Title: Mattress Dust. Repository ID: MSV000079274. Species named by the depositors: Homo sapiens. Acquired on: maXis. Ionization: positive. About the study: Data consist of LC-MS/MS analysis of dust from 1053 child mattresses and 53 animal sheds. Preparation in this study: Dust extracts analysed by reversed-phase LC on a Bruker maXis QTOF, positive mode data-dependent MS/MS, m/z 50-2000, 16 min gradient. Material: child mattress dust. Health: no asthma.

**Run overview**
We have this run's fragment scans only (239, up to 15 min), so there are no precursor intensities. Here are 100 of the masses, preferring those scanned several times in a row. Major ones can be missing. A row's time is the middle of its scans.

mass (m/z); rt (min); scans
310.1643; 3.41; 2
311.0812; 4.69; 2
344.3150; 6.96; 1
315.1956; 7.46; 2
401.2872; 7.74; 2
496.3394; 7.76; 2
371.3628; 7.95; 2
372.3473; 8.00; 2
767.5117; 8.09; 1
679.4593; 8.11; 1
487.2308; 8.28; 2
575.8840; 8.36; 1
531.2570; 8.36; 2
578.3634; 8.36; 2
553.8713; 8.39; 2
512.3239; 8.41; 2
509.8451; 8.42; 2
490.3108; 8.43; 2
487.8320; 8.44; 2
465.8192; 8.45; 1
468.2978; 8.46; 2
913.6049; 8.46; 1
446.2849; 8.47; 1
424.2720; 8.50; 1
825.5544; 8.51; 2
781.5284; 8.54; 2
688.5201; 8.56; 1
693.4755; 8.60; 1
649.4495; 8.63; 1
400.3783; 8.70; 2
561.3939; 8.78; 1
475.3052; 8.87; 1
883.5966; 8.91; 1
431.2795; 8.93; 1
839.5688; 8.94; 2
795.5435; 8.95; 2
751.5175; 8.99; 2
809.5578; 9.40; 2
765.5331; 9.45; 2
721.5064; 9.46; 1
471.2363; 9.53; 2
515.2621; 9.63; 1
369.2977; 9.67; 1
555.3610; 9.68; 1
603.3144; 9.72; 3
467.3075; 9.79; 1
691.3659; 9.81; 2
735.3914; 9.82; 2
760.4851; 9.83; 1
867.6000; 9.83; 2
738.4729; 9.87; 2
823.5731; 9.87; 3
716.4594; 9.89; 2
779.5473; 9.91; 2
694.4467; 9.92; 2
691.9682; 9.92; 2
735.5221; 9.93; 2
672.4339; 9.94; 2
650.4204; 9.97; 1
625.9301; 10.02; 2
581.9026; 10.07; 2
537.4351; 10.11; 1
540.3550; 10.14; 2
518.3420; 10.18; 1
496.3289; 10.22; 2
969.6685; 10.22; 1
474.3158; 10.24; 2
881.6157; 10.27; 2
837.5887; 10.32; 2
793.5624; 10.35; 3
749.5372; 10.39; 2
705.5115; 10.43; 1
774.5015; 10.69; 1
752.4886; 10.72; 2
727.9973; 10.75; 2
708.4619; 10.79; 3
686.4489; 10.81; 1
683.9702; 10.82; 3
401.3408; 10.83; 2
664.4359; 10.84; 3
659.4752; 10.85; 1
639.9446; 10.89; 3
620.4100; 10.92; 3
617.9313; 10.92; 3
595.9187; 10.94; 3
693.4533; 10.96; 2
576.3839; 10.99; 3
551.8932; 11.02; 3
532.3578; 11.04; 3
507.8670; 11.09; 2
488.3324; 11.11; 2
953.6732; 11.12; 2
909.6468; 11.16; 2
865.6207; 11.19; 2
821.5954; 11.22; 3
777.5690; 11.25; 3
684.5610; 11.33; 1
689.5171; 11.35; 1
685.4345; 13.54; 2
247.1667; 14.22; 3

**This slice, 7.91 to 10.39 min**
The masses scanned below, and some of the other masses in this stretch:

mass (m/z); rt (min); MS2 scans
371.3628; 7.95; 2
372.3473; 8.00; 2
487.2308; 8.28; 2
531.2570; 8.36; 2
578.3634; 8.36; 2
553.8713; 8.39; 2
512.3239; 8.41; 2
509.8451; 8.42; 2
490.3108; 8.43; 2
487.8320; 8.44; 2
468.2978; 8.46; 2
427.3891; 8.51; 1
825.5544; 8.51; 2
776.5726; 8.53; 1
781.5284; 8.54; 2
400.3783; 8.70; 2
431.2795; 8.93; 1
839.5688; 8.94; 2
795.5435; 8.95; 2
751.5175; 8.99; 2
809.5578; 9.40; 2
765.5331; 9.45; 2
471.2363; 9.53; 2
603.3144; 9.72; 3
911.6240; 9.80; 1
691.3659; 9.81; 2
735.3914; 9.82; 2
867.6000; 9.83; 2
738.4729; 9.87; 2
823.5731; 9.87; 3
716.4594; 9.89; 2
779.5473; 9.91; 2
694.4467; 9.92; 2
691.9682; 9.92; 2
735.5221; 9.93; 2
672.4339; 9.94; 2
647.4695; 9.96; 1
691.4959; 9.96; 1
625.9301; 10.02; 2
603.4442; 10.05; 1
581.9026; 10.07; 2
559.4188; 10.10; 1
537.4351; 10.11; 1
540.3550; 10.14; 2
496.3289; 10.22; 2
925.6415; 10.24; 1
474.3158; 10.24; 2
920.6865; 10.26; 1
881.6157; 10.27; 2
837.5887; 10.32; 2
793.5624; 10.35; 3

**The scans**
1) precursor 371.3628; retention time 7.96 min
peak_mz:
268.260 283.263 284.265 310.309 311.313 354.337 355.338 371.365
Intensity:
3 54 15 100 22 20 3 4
Ion C22H47N2O2+, likely [M+H]+ of C22H46N2O2; structure open. Confidence 0.98.
Peak formulas, by exact mass:
371.365: precursor
354.337: C22H44NO2+ (loss of NH3)
310.309: C20H40NO+ (loss of C2H7NO)
283.263: C18H35O2+ (loss of C4H12N2)

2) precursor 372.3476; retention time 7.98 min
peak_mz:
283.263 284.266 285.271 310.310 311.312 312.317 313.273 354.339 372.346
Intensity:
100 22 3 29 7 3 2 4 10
Ion C22H46NO3+, likely [M+H]+ of C22H45NO3; structure open. Confidence 0.82.
Possible structures for C22H46NO3 [M]+ (probability):
2-hexadecanoyloxyethyl-(2-hydroxyethyl)-dimethylazanium, CCCCCCCCCCCCCCCC(=O)OCC[N+](C)(C)CCO 0.11
something else 0.89
Peak formulas, by exact mass:
372.346: precursor
310.310: C20H40NO+ (loss of C2H6O2)
283.263: C18H35O2+ (loss of C4H11NO)

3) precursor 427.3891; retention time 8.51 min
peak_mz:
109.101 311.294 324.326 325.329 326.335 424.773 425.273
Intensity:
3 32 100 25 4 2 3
Tentatively carboxymethyl-dimethyl-[3-(octadecanoylamino)propyl]azanium, CCCCCCCCCCCCCCCCCC(=O)NCCC[N+](C)(C)CC(=O)[O-] or a related isomer (C25H50N2O3, [M+H]+). Confidence 0.53.
Peak formulas, by exact mass:
324.326: C21H42NO+
311.294: C20H39O2+

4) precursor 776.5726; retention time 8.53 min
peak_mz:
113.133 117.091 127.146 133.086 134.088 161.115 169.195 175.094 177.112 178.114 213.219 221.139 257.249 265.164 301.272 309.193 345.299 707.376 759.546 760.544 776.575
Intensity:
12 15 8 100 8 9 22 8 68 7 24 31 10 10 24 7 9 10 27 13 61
Tentatively CCCCCCCCCCCCOCCOCCOCCOCCOCCOCCOCCOCCOCCOCCOCCOCCOCCO or a related isomer (C38H78O14, [M+NH4]+). Confidence 0.51.
Possible structures for C38H78O14 [M+NH4]+ (probability):
CCCCCCCCCCCCOCCOCCOCCOCCOCCOCCOCCOCCOCCOCCOCCOCCOCCO 0.37
something else 0.63
Peak formulas, by exact mass:
776.575: precursor
760.544: C37H78NO14+ (loss of CH4)
759.546: C38H79O14+ (loss of NH3)
345.299: C20H41O4+
309.193: C14H29O7+
301.272: C18H37O3+
265.164: C12H25O6+
257.249: C16H33O2+
221.139: C10H21O5+
213.219: C14H29O+
169.195: C12H25+
161.115: C8H17O3+
117.091: C6H13O2+
113.133: C8H17+

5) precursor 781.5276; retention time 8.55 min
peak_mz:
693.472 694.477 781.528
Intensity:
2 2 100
Comes out with scan 4, and together they fit one molecule, C38H78O14, as [M+NH4]+ there and [M+Na]+ here. So this ion is probably C38H78NaO14+.

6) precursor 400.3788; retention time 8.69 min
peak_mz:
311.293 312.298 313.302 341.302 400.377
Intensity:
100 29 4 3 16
Tentatively 2-hydroxyethyl-dimethyl-(2-octadecanoyloxyethyl)azanium, CCCCCCCCCCCCCCCCCC(=O)OCC[N+](C)(C)CCO or a related isomer (C24H50NO3, [M]+). Confidence 0.59.
Peak formulas, by exact mass:
400.377: precursor
311.293: C20H39O2+ (loss of C4H11NO)

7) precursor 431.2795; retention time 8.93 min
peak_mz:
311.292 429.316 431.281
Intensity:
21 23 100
Composition C26H39O5+; not identified further. A better scan would help confirm this.

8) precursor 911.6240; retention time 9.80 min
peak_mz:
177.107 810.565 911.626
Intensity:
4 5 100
Ion C45H92NaO16+, likely [M+Na]+ of C45H92O16; structure open. Another ion of the same compound would help confirm this. Confidence 0.79.

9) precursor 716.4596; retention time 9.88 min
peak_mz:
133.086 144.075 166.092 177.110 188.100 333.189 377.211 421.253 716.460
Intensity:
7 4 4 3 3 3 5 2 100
Best ion formula, uncertain: C34H70NO12S+. A better scan would help confirm this. Confidence 0.79.

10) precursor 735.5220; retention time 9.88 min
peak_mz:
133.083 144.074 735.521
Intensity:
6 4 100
Composition C37H76NaO12+; not identified further. Another ion of the same compound would help confirm this.

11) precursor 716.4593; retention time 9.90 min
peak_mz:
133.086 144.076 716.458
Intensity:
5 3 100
Best ion formula, uncertain: C34H70NO12S+. Confidence 0.68.
Possible structures for C34H66O12S [M+NH4]+ (probability):
CCCCCCCCC=CCCCCCCCCOCCOCCOCCOCCOCCOCCOCCOC(=O)CS(=O)(=O)O 0.35
something else 0.65

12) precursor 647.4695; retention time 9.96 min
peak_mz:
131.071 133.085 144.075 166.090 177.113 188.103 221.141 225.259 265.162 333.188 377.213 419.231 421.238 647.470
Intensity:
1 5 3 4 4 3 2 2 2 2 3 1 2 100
Ion C33H68NaO10+, likely [M+Na]+ of C33H68O10; structure open. Confidence 0.75.
Possible structures for C33H68O10 [M+Na]+ (probability):
CCCCCCCCCCCCCCCOCCOCCOCCOCCOCCOCCOCCOCCOCCO 0.39
CCCCCCCCCCCCCOCCOCCOCCOCCOCCOCCOCCOCCOCCOCC 0.12
CCCCCCCCCCCCOCC(C)OCC(C)OCC(C)OCCOCCOCCOCCOCCOCCO 0.05
something else 0.44
Peak formulas, by exact mass:
647.470: precursor
421.238: C18H38NaO9+
377.213: C16H34NaO8+
265.162: C12H25O6+
225.259: C16H33+
131.071: C6H11O3+

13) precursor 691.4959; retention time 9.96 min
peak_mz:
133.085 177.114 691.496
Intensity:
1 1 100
Ion C35H72NaO11+, likely [M+Na]+ of C35H72O11; structure open. Another ion of the same compound would help confirm this. Confidence 0.77.

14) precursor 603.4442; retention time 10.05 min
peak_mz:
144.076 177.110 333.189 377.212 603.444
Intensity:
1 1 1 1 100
Ion C31H64NaO9+, likely [M+Na]+ of C31H64O9; structure open. A better scan would help confirm this. Confidence 0.73.
Possible structures for C31H64O9 [M+Na]+ (probability):
CCCCCCCCCCCCCCCOCCOCCOCCOCCOCCOCCOCCOCCO 0.20
CCCCCCCCCCCCCOCCOCCOCCOCCOCCOCCOCCOCCOCC 0.12
CCCCCCCCCCCCOCC(C)OCC(C)OCC(C)OCCOCCOCCOCCOCCO 0.03
something else 0.65
Peak formulas, by exact mass:
603.444: precursor
377.212: C16H34NaO8+

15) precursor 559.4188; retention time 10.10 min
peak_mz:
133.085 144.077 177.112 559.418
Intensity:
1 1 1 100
Best ion formula, uncertain: C29H60NaO8+. Another ion of the same compound would help confirm this. Confidence 0.73.

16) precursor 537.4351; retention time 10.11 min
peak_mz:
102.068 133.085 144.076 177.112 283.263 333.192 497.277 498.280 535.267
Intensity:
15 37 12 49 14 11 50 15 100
Best ion formula, uncertain: C29H61O8+. A better scan would help confirm this. Some main peaks are unassigned, so the spectrum may be mixed.

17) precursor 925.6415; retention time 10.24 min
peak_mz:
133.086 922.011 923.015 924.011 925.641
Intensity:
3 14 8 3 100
Best ion formula, uncertain: C46H94NaO16+. Another ion of the same compound would help confirm this.

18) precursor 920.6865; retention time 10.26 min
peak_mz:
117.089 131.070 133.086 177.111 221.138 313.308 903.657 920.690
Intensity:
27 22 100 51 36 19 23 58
Ion C46H98NO16+, likely [M+NH4]+ of C46H94O16; structure open. Confidence 0.79.
Possible structures for C46H94O16 [M+NH4]+ (probability):
CCCCCCCCCCCCCCCCOCCOCCOCCOCCOCCOCCOCCOCCOCCOCCOCCOCCOCCOCCOCCO 0.45
something else 0.55
Peak formulas, by exact mass:
920.690: precursor
903.657: C46H95O16+ (loss of NH3)
313.308: C20H41O2+
221.138: C10H21O5+
131.070: C6H11O3+

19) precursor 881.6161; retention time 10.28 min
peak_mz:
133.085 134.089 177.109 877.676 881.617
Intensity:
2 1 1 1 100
Composition C44H90NaO15+; not identified further. Another ion of the same compound would help confirm this.

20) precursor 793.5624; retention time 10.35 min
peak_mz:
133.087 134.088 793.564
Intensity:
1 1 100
Best ion formula, uncertain: C40H82NaO13+. Another ion of the same compound would help confirm this.

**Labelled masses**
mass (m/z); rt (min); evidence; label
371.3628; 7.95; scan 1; probably C22H46N2O2 [M+H]+
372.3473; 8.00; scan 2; probably C22H45NO3 [M+H]+
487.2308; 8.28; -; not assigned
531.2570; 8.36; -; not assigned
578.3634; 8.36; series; probably a PEG-type polymer or detergent, in a series 44.026 Da apart in neutral mass
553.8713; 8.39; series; probably a PEG-type polymer or detergent, in a series 44.026 Da apart in neutral mass
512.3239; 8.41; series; probably a PEG-type polymer or detergent, in a series 44.026 Da apart in neutral mass
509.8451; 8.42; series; probably a PEG-type polymer or detergent, in a series 44.026 Da apart in neutral mass
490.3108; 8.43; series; probably a PEG-type polymer or detergent, in a series 44.026 Da apart in neutral mass
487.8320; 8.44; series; probably a PEG-type polymer or detergent, in a series 44.026 Da apart in neutral mass
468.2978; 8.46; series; probably a PEG-type polymer or detergent, in a series 44.026 Da apart in neutral mass
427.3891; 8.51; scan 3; tentatively carboxymethyl-dimethyl-[3-(octadecanoylamino)propyl]azanium or an isomer, C25H50N2O3 [M+H]+, usually a lab contaminant
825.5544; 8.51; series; probably a PEG-type polymer or detergent, in a series 44.026 Da apart in neutral mass
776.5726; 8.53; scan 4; tentatively CCCCCCCCCCCCOCCOCCOCCOCCOCCOCCOCCOCCOCCOCCOCCOCCOCCO or an isomer, C38H78O14 [M+NH4]+, usually a lab contaminant
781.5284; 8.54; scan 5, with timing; probably [M+Na]+ of the molecule that gives 776.5726 (C38H78O14), usually a lab contaminant
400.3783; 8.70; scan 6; tentatively 2-hydroxyethyl-dimethyl-(2-octadecanoyloxyethyl)azanium or an isomer, C24H50NO3 [M]+, usually a lab contaminant
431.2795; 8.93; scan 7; probably C26H39O5+
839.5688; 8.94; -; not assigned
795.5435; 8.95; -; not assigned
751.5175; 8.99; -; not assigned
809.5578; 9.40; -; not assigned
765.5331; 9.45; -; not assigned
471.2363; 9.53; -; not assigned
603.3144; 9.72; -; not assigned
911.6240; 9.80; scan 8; probably C45H92O16 [M+Na]+, in a PEG-type series, so probably a contaminant
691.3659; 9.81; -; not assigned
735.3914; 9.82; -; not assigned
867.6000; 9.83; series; probably a PEG-type polymer or detergent, in a series 44.026 Da apart in neutral mass
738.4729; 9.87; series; probably a PEG-type polymer or detergent, in a series 44.026 Da apart in neutral mass
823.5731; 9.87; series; probably a PEG-type polymer or detergent, in a series 44.026 Da apart in neutral mass
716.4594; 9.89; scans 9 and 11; tentatively C34H70NO12S+, in a PEG-type series, so probably a contaminant
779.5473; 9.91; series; probably a PEG-type polymer or detergent, in a series 44.026 Da apart in neutral mass
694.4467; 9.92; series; probably a PEG-type polymer or detergent, in a series 44.026 Da apart in neutral mass
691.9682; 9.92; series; probably a PEG-type polymer or detergent, in a series 44.026 Da apart in neutral mass
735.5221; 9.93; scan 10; probably C37H76NaO12+, in a PEG-type series, so probably a contaminant
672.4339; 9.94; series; probably a PEG-type polymer or detergent, in a series 44.026 Da apart in neutral mass
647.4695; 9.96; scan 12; probably C33H68O10 [M+Na]+, in a PEG-type series, so probably a contaminant
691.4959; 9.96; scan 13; probably C35H72O11 [M+Na]+, in a PEG-type series, so probably a contaminant
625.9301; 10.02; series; probably a PEG-type polymer or detergent, in a series 44.026 Da apart in neutral mass
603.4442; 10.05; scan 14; probably C31H64O9 [M+Na]+, in a PEG-type series, so probably a contaminant
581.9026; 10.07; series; probably a PEG-type polymer or detergent, in a series 44.026 Da apart in neutral mass
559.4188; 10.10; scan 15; tentatively C29H60NaO8+, in a PEG-type series, so probably a contaminant
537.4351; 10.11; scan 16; tentatively C29H61O8+ (the spectrum may be mixed)
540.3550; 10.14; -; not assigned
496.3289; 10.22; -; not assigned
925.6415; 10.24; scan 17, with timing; probably [M+Na]+ of the molecule that gives 920.6865 (C46H94O16)
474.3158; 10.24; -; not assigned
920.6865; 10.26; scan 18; probably C46H94O16 [M+NH4]+
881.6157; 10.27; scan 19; probably C44H90NaO15+
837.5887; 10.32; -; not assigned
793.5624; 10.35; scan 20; tentatively C40H82NaO13+

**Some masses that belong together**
- At 8.53 min, 2 masses probably come from one molecule, tentatively CCCCCCCCCCCCOCCOCCOCCOCCOCCOCCOCCOCCOCCOCCOCCOCCOCCO or an isomer (C38H78O14), usually a lab contaminant: 776.5726 [M+NH4]+ and 781.5284 [M+Na]+.
- At 10.26 min, 2 masses probably come from one molecule, C46H94O16: 920.6865 [M+NH4]+ and 925.6415 [M+Na]+.